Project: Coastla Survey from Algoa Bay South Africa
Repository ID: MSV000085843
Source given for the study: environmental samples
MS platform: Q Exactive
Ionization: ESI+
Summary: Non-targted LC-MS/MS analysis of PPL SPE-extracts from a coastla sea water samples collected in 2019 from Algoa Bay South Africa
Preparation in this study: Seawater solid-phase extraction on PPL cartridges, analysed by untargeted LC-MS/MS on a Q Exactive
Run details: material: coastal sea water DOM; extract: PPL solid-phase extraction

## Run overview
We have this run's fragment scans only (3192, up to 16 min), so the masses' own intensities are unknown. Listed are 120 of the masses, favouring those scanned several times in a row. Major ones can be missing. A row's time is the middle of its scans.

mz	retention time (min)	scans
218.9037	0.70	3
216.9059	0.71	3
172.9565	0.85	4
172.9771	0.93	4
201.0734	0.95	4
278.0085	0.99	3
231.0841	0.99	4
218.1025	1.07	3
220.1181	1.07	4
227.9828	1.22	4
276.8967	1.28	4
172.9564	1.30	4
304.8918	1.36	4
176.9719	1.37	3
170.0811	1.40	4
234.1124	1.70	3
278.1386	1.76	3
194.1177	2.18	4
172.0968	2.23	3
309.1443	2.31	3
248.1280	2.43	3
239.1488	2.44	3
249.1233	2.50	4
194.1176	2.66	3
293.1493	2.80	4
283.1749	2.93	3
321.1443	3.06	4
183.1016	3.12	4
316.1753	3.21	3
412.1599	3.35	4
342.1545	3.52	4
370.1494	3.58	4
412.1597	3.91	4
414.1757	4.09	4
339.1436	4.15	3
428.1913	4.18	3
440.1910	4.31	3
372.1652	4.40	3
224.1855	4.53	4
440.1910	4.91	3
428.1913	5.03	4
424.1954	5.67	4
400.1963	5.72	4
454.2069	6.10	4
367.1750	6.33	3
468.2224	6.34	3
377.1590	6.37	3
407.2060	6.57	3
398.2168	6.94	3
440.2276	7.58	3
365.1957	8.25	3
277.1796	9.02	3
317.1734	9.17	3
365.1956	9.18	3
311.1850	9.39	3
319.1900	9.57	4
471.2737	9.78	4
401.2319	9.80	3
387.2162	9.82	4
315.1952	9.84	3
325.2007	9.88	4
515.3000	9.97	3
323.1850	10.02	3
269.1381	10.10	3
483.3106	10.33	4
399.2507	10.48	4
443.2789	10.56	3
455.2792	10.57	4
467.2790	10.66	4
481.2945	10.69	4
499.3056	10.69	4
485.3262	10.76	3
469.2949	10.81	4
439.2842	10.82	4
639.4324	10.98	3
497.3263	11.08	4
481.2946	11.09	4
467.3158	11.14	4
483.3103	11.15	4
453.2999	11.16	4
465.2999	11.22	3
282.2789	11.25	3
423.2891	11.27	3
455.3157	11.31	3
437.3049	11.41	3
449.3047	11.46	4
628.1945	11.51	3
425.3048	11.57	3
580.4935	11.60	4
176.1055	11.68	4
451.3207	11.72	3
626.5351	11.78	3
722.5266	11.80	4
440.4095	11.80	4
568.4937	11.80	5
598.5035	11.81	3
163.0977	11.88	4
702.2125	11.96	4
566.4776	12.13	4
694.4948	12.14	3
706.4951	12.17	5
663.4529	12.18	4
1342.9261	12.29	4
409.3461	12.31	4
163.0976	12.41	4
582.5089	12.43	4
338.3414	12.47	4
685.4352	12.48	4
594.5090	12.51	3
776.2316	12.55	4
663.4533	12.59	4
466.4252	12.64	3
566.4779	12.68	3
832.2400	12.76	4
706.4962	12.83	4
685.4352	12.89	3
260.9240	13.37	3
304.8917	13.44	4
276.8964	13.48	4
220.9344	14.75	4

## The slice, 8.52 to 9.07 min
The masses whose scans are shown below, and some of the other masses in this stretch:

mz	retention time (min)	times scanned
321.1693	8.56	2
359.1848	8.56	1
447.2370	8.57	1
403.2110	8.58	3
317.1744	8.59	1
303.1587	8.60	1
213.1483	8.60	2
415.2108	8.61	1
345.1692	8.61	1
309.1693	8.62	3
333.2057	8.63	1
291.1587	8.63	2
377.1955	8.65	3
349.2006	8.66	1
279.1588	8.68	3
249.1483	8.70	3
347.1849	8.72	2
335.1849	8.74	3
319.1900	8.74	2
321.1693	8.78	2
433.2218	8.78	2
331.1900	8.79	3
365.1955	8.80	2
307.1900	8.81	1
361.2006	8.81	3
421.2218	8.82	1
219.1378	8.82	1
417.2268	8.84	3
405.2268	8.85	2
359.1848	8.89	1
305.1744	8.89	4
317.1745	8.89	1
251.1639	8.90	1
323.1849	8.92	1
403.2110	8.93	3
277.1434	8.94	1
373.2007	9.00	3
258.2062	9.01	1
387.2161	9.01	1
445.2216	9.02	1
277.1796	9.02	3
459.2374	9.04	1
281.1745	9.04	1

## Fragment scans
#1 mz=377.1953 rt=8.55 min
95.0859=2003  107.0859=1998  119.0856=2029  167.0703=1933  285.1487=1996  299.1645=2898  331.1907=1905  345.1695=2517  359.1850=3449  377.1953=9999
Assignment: C21H29O6+; most likely C21H28O6 as [M+H]+. No structure assigned. Likely class: Prenol lipids.
Peaks: 95.0859 = C7H11+; 107.0859 = C8H11+; 119.0856 = C9H11+; 167.0703 = C9H11O3+; 285.1487 = C18H21O3+ (C3H8O3 lost); 299.1645 = C19H23O3+ (C2H6O3 lost); 331.1907 = C20H27O4+ (CH2O2 lost); 345.1695 = C20H25O5+ (CH4O lost); 359.1850 = C21H27O5+ (H2O lost); 377.1953 = C21H29O6+ precursor
Candidates for C21H28O6 [M+H]+, with the chance of each: 11% picrasin B, COC1=C(C)C2CC(=O)OC3CC4C(C)CC(O)C(=O)C4(C)C(C1=O)C32C; 89% something else

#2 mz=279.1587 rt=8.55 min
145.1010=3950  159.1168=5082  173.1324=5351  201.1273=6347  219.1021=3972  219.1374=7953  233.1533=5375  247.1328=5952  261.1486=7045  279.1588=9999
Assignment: C16H23O4+; most likely C16H22O4 as [M+H]+. No structure assigned.
Peaks: 173.1324 = C13H17+; 201.1273 = C14H17O+ (C2H6O3 lost); 219.1021 = C13H15O3+ (C3H8O lost); 219.1374 = C14H19O2+ (C2H4O2 lost); 233.1533 = C15H21O2+ (CH2O2 lost); 247.1328 = C15H19O3+ (CH4O lost); 261.1486 = C16H21O3+ (H2O lost); 279.1588 = C16H23O4+ precursor

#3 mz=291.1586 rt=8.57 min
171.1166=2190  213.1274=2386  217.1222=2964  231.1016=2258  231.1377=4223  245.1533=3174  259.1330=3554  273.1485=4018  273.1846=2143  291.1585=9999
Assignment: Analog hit: artemisinin | CC1CCC2C(C)C(=O)OC3OC4(C)CCC1C32OO4 | [M+H-H2O]+ | delta +26.0157 | +C2H2. Ion formula C17H23O4+. The link is tentative.
Peaks: 171.1166 = C13H15+; 213.1274 = C15H17O+ (C2H6O3 lost); 217.1222 = C14H17O2+ (C3H6O2 lost); 231.1377 = C15H19O2+ (C2H4O2 lost); 245.1533 = C16H21O2+ (CH2O2 lost); 273.1485 = C17H21O3+ (H2O lost); 291.1585 = C17H23O4+ precursor

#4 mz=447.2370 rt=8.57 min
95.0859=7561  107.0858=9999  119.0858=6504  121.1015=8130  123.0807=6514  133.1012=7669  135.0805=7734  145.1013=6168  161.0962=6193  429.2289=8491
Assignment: C25H35O7+; most likely C25H34O7 as [M+H]+. No structure assigned.
Peaks: 95.0859 = C7H11+; 107.0858 = C8H11+; 119.0858 = C9H11+

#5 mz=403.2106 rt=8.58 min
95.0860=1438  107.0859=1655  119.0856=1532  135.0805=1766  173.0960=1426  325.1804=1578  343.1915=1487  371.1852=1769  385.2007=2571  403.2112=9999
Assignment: The ion is C23H31O6+.
Peaks: 95.0860 = C7H11+; 107.0859 = C8H11+; 119.0856 = C9H11+; 325.1804 = C21H25O3+ (C2H6O3 lost); 371.1852 = C22H27O5+ (CH4O lost); 385.2007 = C23H29O5+ (H2O lost); 403.2112 = C23H31O6+ precursor

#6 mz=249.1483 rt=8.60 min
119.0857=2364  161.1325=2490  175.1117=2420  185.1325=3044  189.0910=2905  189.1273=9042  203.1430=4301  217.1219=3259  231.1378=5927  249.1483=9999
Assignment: The ion is C15H21O3+.
Peaks: 119.0857 = C9H11+; 161.1325 = C12H17+ (C3H4O3 lost); 185.1325 = C14H17+ (CH2O2 + H2O lost); 189.0910 = C12H13O2+ (C3H8O lost); 189.1273 = C13H17O+ (C2H4O2 lost); 203.1430 = C14H19O+ (CH2O2 lost); 217.1219 = C14H17O2+ (CH4O lost); 231.1378 = C15H19O2+ (H2O lost); 249.1483 = C15H21O3+ precursor

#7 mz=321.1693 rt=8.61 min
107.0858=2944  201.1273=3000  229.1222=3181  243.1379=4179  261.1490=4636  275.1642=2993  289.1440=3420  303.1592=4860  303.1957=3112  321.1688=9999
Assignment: C18H25O5+; most likely C18H24O5 as [M+H]+. No structure assigned.
Peaks: 107.0858 = C8H11+; 201.1273 = C14H17O+; 229.1222 = C15H17O2+ (C3H8O3 lost); 243.1379 = C16H19O2+ (C2H6O3 lost); 261.1490 = C16H21O3+ (C2H4O2 lost); 275.1642 = C17H23O3+ (CH2O2 lost); 289.1440 = C17H21O4+ (CH4O lost); 303.1592 = C18H23O4+ (H2O lost); 321.1688 = C18H25O5+ precursor

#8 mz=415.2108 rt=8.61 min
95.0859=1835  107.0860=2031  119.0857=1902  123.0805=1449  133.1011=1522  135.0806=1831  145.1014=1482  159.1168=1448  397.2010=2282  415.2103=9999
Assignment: The ion is C24H31O6+.
Peaks: 95.0859 = C7H11+; 107.0860 = C8H11+; 119.0857 = C9H11+; 397.2010 = C24H29O5+ (H2O lost); 415.2103 = C24H31O6+ precursor

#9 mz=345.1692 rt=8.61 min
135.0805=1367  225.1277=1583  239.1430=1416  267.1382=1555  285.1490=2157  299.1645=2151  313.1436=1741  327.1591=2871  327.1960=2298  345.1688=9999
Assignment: The ion is C20H25O5+.
Peaks: 225.1277 = C16H17O+; 239.1430 = C17H19O+; 267.1382 = C18H19O2+ (C2H6O3 lost); 285.1490 = C18H21O3+ (C2H4O2 lost); 299.1645 = C19H23O3+ (CH2O2 lost); 313.1436 = C19H21O4+ (CH4O lost); 327.1591 = C20H23O4+ (H2O lost); 345.1688 = C20H25O5+ precursor

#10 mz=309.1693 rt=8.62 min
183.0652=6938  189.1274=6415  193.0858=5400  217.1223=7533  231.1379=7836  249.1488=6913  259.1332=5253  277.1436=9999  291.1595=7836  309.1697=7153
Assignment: The ion is C17H25O5+.
Peaks: 183.0652 = C9H11O4+; 189.1274 = C13H17O+; 193.0858 = C11H13O3+; 217.1223 = C14H17O2+ (C3H8O3 lost); 231.1379 = C15H19O2+ (C2H6O3 lost); 249.1488 = C15H21O3+ (C2H4O2 lost); 259.1332 = C16H19O3+; 277.1436 = C16H21O4+ (CH4O lost); 291.1595 = C17H23O4+ (H2O lost); 309.1697 = C17H25O5+ precursor

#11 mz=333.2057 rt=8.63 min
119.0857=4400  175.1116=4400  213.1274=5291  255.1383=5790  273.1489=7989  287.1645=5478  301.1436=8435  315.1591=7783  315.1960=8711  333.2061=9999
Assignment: The ion is C20H29O4+.
Peaks: 119.0857 = C9H11+; 213.1274 = C15H17O+; 255.1383 = C17H19O2+; 273.1489 = C17H21O3+ (C3H8O lost); 287.1645 = C18H23O3+ (C2H6O lost); 315.1960 = C20H27O3+ (H2O lost); 333.2061 = C20H29O4+ precursor

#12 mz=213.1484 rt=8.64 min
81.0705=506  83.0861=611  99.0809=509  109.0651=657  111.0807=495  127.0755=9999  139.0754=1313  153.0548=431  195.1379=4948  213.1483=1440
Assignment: The ion is C12H21O3+.
Peaks: 81.0705 = C6H9+; 83.0861 = C6H11+; 99.0809 = C6H11O+; 109.0651 = C7H9O+; 111.0807 = C7H11O+; 127.0755 = C7H11O2+ (C5H10O lost); 139.0754 = C8H11O2+ (C4H10O lost); 195.1379 = C12H19O2+ (H2O lost); 213.1483 = C12H21O3+ precursor

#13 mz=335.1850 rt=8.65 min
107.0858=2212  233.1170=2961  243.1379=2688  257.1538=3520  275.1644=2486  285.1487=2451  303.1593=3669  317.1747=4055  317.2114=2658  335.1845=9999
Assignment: The ion is C19H27O5+.
Peaks: 107.0858 = C8H11+; 233.1170 = C14H17O3+; 243.1379 = C16H19O2+ (C3H8O3 lost); 257.1538 = C17H21O2+ (C2H6O3 lost); 275.1644 = C17H23O3+ (C2H4O2 lost); 285.1487 = C18H21O3+; 303.1593 = C18H23O4+ (CH4O lost); 317.1747 = C19H25O4+ (H2O lost); 335.1845 = C19H27O5+ precursor

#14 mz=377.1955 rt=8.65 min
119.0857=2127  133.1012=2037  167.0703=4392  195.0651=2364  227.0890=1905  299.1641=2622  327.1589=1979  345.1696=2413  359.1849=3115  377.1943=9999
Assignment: The ion is C21H29O6+. Likely class: Prenol lipids.
Peaks: 119.0857 = C9H11+; 167.0703 = C9H11O3+; 195.0651 = C10H11O4+; 299.1641 = C19H23O3+ (C2H6O3 lost); 327.1589 = C20H23O4+; 345.1696 = C20H25O5+ (CH4O lost); 359.1849 = C21H27O5+ (H2O lost); 377.1943 = C21H29O6+ precursor

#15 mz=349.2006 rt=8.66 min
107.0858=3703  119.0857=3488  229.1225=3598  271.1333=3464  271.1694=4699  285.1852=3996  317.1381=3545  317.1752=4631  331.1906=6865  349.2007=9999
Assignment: C20H29O5+; most likely C20H28O5 as [M+H]+. No structure assigned.
Peaks: 107.0858 = C8H11+; 119.0857 = C9H11+; 229.1225 = C15H17O2+; 271.1333 = C17H19O3+; 271.1694 = C18H23O2+ (C2H6O3 lost); 285.1852 = C19H25O2+ (CH2O2 + H2O lost); 317.1752 = C19H25O4+ (CH4O lost); 331.1906 = C20H27O4+ (H2O lost); 349.2007 = C20H29O5+ precursor

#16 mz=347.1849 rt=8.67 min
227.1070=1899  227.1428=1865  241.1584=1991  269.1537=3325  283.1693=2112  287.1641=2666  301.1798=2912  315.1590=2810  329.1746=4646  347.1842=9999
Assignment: The ion is C20H27O5+.
Peaks: 227.1070 = C15H15O2+; 227.1428 = C16H19O+; 241.1584 = C17H21O+; 269.1537 = C18H21O2+ (C2H6O3 lost); 283.1693 = C19H23O2+ (CH2O2 + H2O lost); 287.1641 = C18H23O3+ (C2H4O2 lost); 301.1798 = C19H25O3+ (CH2O2 lost); 315.1590 = C19H23O4+ (CH4O lost); 329.1746 = C20H25O4+ (H2O lost); 347.1842 = C20H27O5+ precursor

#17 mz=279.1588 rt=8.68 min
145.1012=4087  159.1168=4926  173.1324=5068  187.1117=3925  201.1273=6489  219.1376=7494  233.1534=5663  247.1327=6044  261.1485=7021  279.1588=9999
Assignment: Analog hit: parthenolide | C=C1C(=O)OC2C1CCC(C)=CCCC1(C)OC21 | [M+H]+ | delta +30.0106 | +CH2O. So [M+H]+ of C16H22O4. Treat the relationship as a lead only.
Peaks: 201.1273 = C14H17O+ (C2H6O3 lost); 219.1376 = C14H19O2+ (C2H4O2 lost); 233.1534 = C15H21O2+ (CH2O2 lost); 261.1485 = C16H21O3+ (H2O lost); 279.1588 = C16H23O4+ precursor

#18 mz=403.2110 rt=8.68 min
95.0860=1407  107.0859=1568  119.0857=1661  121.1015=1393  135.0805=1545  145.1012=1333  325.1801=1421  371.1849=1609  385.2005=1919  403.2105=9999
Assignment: The ion is C23H31O6+.
Peaks: 95.0860 = C7H11+; 107.0859 = C8H11+; 119.0857 = C9H11+; 325.1801 = C21H25O3+ (C2H6O3 lost); 371.1849 = C22H27O5+ (CH4O lost); 385.2005 = C23H29O5+ (H2O lost); 403.2105 = C23H31O6+ precursor

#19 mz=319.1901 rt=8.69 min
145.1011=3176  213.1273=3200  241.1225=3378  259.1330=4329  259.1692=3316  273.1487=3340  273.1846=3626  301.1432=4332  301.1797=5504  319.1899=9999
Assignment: The ion is C19H27O4+.
Peaks: 213.1273 = C15H17O+; 241.1225 = C16H17O2+; 259.1330 = C16H19O3+ (C3H8O lost); 259.1692 = C17H23O2+ (C2H4O2 lost); 273.1487 = C17H21O3+ (C2H6O lost); 273.1846 = C18H25O2+ (CH2O2 lost); 301.1797 = C19H25O3+ (H2O lost); 319.1899 = C19H27O4+ precursor

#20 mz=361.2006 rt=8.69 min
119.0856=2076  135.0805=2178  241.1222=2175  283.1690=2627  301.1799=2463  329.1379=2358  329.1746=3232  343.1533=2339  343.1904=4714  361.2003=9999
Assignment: The ion is C21H29O5+.
Peaks: 119.0856 = C9H11+; 241.1222 = C16H17O2+; 283.1690 = C19H23O2+ (C2H6O3 lost); 301.1799 = C19H25O3+ (C2H4O2 lost); 329.1746 = C20H25O4+ (CH4O lost); 343.1904 = C21H27O4+ (H2O lost); 361.2003 = C21H29O5+ precursor

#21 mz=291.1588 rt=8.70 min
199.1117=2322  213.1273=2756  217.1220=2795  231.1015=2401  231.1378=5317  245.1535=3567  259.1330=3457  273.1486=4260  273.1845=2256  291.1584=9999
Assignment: The ion is C17H23O4+.
Peaks: 199.1117 = C14H15O+ (C3H8O3 lost); 213.1273 = C15H17O+ (C2H6O3 lost); 217.1220 = C14H17O2+ (C3H6O2 lost); 231.1015 = C14H15O3+ (C3H8O lost); 231.1378 = C15H19O2+ (C2H4O2 lost); 245.1535 = C16H21O2+ (CH2O2 lost); 259.1330 = C16H19O3+ (CH4O lost); 273.1486 = C17H21O3+ (H2O lost); 291.1584 = C17H23O4+ precursor

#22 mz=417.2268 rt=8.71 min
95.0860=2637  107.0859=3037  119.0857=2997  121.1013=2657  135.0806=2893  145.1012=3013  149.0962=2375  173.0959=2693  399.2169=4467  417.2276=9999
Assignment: The ion is C24H33O6+.
Peaks: 95.0860 = C7H11+; 107.0859 = C8H11+; 119.0857 = C9H11+; 399.2169 = C24H31O5+ (H2O lost); 417.2276 = C24H33O6+ precursor

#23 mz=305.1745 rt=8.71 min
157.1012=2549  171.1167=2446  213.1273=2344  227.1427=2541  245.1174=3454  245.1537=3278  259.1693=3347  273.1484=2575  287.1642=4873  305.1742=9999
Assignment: The ion is C18H25O4+.
Peaks: 171.1167 = C13H15+; 213.1273 = C15H17O+ (C3H8O3 lost); 227.1427 = C16H19O+ (C2H6O3 lost); 245.1174 = C15H17O3+ (C3H8O lost); 245.1537 = C16H21O2+ (C2H4O2 lost); 259.1693 = C17H23O2+ (CH2O2 lost); 273.1484 = C17H21O3+ (CH4O lost); 287.1642 = C18H23O3+ (H2O lost); 305.1742 = C18H25O4+ precursor

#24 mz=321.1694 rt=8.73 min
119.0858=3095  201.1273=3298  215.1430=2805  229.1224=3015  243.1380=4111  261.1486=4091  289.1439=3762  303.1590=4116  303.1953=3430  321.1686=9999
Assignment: C18H25O5+; most likely C18H24O5 as [M+H]+. No structure assigned.
Peaks: 119.0858 = C9H11+; 201.1273 = C14H17O+; 215.1430 = C15H19O+; 229.1224 = C15H17O2+ (C3H8O3 lost); 243.1380 = C16H19O2+ (C2H6O3 lost); 261.1486 = C16H21O3+ (C2H4O2 lost); 289.1439 = C17H21O4+ (CH4O lost); 303.1590 = C18H23O4+ (H2O lost); 321.1686 = C18H25O5+ precursor

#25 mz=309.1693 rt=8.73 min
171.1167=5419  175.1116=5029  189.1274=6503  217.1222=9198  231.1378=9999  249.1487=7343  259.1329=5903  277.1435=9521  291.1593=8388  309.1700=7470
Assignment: The ion is C17H25O5+.
Peaks: 171.1167 = C13H15+; 189.1274 = C13H17O+; 217.1222 = C14H17O2+ (C3H8O3 lost); 231.1378 = C15H19O2+ (C2H6O3 lost); 249.1487 = C15H21O3+ (C2H4O2 lost); 259.1329 = C16H19O3+; 277.1435 = C16H21O4+ (CH4O lost); 291.1593 = C17H23O4+ (H2O lost); 309.1700 = C17H25O5+ precursor

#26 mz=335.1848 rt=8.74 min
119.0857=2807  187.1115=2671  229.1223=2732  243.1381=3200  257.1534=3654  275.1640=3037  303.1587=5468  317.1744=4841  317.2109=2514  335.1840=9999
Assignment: The ion is C19H27O5+.
Peaks: 119.0857 = C9H11+; 229.1223 = C15H17O2+; 243.1381 = C16H19O2+ (C3H8O3 lost); 257.1534 = C17H21O2+ (C2H6O3 lost); 275.1640 = C17H23O3+ (C2H4O2 lost); 303.1587 = C18H23O4+ (CH4O lost); 317.1744 = C19H25O4+ (H2O lost); 335.1840 = C19H27O5+ precursor

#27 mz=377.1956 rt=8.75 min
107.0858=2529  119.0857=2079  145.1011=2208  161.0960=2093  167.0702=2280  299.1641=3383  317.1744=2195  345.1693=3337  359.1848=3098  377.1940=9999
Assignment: The ion is C21H29O6+. Likely class: Prenol lipids.
Peaks: 107.0858 = C8H11+; 119.0857 = C9H11+; 167.0702 = C9H11O3+; 299.1641 = C19H23O3+ (C2H6O3 lost); 317.1744 = C19H25O4+ (C2H4O2 lost); 345.1693 = C20H25O5+ (CH4O lost); 359.1848 = C21H27O5+ (H2O lost); 377.1940 = C21H29O6+ precursor

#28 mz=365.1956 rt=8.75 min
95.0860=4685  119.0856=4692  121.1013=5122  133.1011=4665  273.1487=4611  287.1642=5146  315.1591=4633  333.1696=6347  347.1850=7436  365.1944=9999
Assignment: C20H29O6+; most likely C20H28O6 as [M+H]+. No structure assigned.
Peaks: 95.0860 = C7H11+; 119.0856 = C9H11+; 273.1487 = C17H21O3+ (C3H8O3 lost); 287.1642 = C18H23O3+ (C2H6O3 lost); 315.1591 = C19H23O4+; 333.1696 = C19H25O5+ (CH4O lost); 347.1850 = C20H27O5+ (H2O lost); 365.1944 = C20H29O6+ precursor

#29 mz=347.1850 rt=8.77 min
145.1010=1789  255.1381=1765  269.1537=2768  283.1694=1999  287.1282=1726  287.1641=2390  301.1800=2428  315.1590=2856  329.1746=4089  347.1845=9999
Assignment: The ion is C20H27O5+.
Peaks: 255.1381 = C17H19O2+ (C3H8O3 lost); 269.1537 = C18H21O2+ (C2H6O3 lost); 283.1694 = C19H23O2+ (CH2O2 + H2O lost); 287.1282 = C17H19O4+ (C3H8O lost); 287.1641 = C18H23O3+ (C2H4O2 lost); 301.1800 = C19H25O3+ (CH2O2 lost); 315.1590 = C19H23O4+ (CH4O lost); 329.1746 = C20H25O4+ (H2O lost); 347.1845 = C20H27O5+ precursor

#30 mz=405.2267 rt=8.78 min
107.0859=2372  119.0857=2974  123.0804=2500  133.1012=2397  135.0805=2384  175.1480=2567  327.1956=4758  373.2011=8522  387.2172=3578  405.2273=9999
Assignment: The ion is C23H33O6+.
Peaks: 107.0859 = C8H11+; 119.0857 = C9H11+; 175.1480 = C13H19+; 327.1956 = C21H27O3+ (C2H6O3 lost); 373.2011 = C22H29O5+ (CH4O lost); 387.2172 = C23H31O5+ (H2O lost); 405.2273 = C23H33O6+ precursor

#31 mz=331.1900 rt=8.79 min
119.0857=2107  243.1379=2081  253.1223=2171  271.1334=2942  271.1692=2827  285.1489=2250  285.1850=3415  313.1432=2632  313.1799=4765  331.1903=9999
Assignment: The ion is C20H27O4+.
Peaks: 119.0857 = C9H11+; 243.1379 = C16H19O2+ (C4H8O2 lost); 253.1223 = C17H17O2+; 271.1334 = C17H19O3+ (C3H8O lost); 271.1692 = C18H23O2+ (C2H4O2 lost); 285.1489 = C18H21O3+ (C2H6O lost); 285.1850 = C19H25O2+ (CH2O2 lost); 313.1799 = C20H25O3+ (H2O lost); 331.1903 = C20H27O4+ precursor

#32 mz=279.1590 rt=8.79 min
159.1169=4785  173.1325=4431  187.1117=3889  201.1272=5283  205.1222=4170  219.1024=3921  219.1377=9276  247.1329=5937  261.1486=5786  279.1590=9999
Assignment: The ion is C16H23O4+.
Peaks: 173.1325 = C13H17+; 201.1272 = C14H17O+ (C2H6O3 lost); 205.1222 = C13H17O2+ (C3H6O2 lost); 219.1024 = C13H15O3+ (C3H8O lost); 219.1377 = C14H19O2+ (C2H4O2 lost); 247.1329 = C15H19O3+ (CH4O lost); 261.1486 = C16H21O3+ (H2O lost); 279.1590 = C16H23O4+ precursor

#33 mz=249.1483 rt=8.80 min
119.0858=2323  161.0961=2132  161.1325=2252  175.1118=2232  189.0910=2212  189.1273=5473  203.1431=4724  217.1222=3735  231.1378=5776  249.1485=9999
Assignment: The ion is C15H21O3+.
Peaks: 119.0858 = C9H11+; 161.1325 = C12H17+ (C3H4O3 lost); 189.0910 = C12H13O2+ (C3H8O lost); 189.1273 = C13H17O+ (C2H4O2 lost); 203.1431 = C14H19O+ (CH2O2 lost); 217.1222 = C14H17O2+ (CH4O lost); 231.1378 = C15H19O2+ (H2O lost); 249.1485 = C15H21O3+ precursor

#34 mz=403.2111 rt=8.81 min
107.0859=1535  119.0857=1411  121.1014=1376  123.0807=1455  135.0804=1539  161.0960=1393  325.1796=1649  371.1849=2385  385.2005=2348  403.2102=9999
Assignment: The ion is C23H31O6+.
Peaks: 107.0859 = C8H11+; 119.0857 = C9H11+; 325.1796 = C21H25O3+ (C2H6O3 lost); 371.1849 = C22H27O5+ (CH4O lost); 385.2005 = C23H29O5+ (H2O lost); 403.2102 = C23H31O6+ precursor

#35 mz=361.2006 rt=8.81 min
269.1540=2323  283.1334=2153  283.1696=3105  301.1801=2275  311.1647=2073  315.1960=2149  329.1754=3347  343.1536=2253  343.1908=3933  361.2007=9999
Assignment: The ion is C21H29O5+.
Peaks: 269.1540 = C18H21O2+ (C3H8O3 lost); 283.1334 = C18H19O3+; 283.1696 = C19H23O2+ (C2H6O3 lost); 301.1801 = C19H25O3+ (C2H4O2 lost); 311.1647 = C20H23O3+; 315.1960 = C20H27O3+ (CH2O2 lost); 329.1754 = C20H25O4+ (CH4O lost); 343.1908 = C21H27O4+ (H2O lost); 361.2007 = C21H29O5+ precursor

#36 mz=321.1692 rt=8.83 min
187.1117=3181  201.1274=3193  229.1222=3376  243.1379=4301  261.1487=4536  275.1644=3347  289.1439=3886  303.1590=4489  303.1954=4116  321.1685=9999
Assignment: C18H25O5+; most likely C18H24O5 as [M+H]+. No structure assigned.
Peaks: 201.1274 = C14H17O+; 229.1222 = C15H17O2+ (C3H8O3 lost); 243.1379 = C16H19O2+ (C2H6O3 lost); 261.1487 = C16H21O3+ (C2H4O2 lost); 275.1644 = C17H23O3+ (CH2O2 lost); 289.1439 = C17H21O4+ (CH4O lost); 303.1590 = C18H23O4+ (H2O lost); 321.1685 = C18H25O5+ precursor

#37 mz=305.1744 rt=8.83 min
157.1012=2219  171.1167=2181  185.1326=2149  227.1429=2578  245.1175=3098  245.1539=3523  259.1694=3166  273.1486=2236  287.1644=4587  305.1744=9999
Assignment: The ion is C18H25O4+.
Peaks: 171.1167 = C13H15+; 185.1326 = C14H17+; 227.1429 = C16H19O+ (C2H6O3 lost); 245.1175 = C15H17O3+ (C3H8O lost); 245.1539 = C16H21O2+ (C2H4O2 lost); 259.1694 = C17H23O2+ (CH2O2 lost); 273.1486 = C17H21O3+ (CH4O lost); 287.1644 = C18H23O3+ (H2O lost); 305.1744 = C18H25O4+ precursor

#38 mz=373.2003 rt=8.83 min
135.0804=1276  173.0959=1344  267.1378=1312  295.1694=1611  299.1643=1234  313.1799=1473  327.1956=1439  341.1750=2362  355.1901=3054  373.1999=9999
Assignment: The ion is C22H29O5+.
Peaks: 267.1378 = C18H19O2+; 295.1694 = C20H23O2+ (C2H6O3 lost); 299.1643 = C19H23O3+ (C3H6O2 lost); 313.1799 = C20H25O3+ (C2H4O2 lost); 327.1956 = C21H27O3+ (CH2O2 lost); 341.1750 = C21H25O4+ (CH4O lost); 355.1901 = C22H27O4+ (H2O lost); 373.1999 = C22H29O5+ precursor

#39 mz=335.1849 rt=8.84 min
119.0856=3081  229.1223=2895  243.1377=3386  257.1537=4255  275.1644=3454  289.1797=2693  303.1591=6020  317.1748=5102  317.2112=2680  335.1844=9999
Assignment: The ion is C19H27O5+.
Peaks: 119.0856 = C9H11+; 229.1223 = C15H17O2+; 243.1377 = C16H19O2+ (C3H8O3 lost); 257.1537 = C17H21O2+ (C2H6O3 lost); 275.1644 = C17H23O3+ (C2H4O2 lost); 289.1797 = C18H25O3+ (CH2O2 lost); 303.1591 = C18H23O4+ (CH4O lost); 317.1748 = C19H25O4+ (H2O lost); 335.1844 = C19H27O5+ precursor

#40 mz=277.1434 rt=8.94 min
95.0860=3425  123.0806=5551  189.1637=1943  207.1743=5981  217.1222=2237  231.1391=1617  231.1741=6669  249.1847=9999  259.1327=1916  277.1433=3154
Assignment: Best ion formula, uncertain: C16H21O4+.

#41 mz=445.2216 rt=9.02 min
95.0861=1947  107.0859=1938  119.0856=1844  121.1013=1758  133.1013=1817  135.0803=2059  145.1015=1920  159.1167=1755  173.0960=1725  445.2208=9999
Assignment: The ion is C25H33O7+.
Peaks: 95.0861 = C7H11+; 107.0859 = C8H11+; 119.0856 = C9H11+; 445.2208 = C25H33O7+ precursor

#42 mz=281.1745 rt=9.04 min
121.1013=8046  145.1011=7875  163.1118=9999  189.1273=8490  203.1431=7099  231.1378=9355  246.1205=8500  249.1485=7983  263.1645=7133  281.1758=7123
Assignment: C16H25O4+; most likely C16H24O4 as [M+H]+. No structure assigned.
Peaks: 163.1118 = C11H15O+; 189.1273 = C13H17O+ (C3H8O3 lost); 203.1431 = C14H19O+ (C2H6O3 lost); 231.1378 = C15H19O2+; 249.1485 = C15H21O3+ (CH4O lost); 263.1645 = C16H23O3+ (H2O lost); 281.1758 = C16H25O4+ precursor

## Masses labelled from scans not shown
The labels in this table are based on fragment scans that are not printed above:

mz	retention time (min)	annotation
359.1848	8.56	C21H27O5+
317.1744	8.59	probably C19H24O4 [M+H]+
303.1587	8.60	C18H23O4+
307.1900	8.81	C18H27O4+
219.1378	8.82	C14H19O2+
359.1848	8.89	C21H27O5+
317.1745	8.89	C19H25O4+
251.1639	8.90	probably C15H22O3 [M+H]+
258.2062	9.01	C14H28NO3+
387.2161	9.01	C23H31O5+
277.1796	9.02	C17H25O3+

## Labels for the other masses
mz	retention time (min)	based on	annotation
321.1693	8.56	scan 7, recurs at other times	probably C18H24O5 [M+H]+ (perhaps background, or a peak's tail)
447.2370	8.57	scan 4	probably C25H34O7 [M+H]+
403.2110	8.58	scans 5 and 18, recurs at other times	C23H31O6+ (perhaps background, or a peak's tail)
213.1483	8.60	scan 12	C12H21O3+
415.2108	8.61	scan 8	C24H31O6+
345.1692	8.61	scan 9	C20H25O5+
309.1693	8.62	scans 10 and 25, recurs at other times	C17H25O5+ (perhaps background, or a peak's tail)
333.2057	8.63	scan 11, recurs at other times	C20H29O4+ (perhaps background, or a peak's tail)
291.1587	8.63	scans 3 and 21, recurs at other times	C17H23O4+ (perhaps background, or a peak's tail)
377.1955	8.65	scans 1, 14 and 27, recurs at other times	probably C21H28O6 [M+H]+ (perhaps background, or a peak's tail)
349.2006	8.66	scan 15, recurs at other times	probably C20H28O5 [M+H]+ (perhaps background, or a peak's tail)
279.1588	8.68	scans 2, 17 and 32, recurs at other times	probably C16H22O4 [M+H]+ (perhaps background, or a peak's tail)
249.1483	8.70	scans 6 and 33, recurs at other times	C15H21O3+ (perhaps background, or a peak's tail)
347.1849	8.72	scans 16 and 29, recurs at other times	C20H27O5+ (perhaps background, or a peak's tail)
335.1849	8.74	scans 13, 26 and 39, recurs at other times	C19H27O5+ (perhaps background, or a peak's tail)
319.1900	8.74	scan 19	C19H27O4+
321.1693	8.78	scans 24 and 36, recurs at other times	probably C18H24O5 [M+H]+ (perhaps background, or a peak's tail)
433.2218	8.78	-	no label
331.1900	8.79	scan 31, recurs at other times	C20H27O4+ (perhaps background, or a peak's tail)
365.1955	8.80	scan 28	probably C20H28O6 [M+H]+
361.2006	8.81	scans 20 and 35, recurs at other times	C21H29O5+ (perhaps background, or a peak's tail)
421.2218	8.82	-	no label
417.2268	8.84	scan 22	C24H33O6+
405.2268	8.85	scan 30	C23H33O6+
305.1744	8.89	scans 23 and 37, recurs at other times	C18H25O4+ (perhaps background, or a peak's tail)
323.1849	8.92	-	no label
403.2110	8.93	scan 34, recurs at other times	C23H31O6+ (perhaps background, or a peak's tail)
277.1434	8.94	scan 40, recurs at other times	tentatively C16H21O4+ (perhaps background, or a peak's tail)
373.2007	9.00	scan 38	C22H29O5+
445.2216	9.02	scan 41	C25H33O7+
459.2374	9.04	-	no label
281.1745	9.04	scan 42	probably C16H24O4 [M+H]+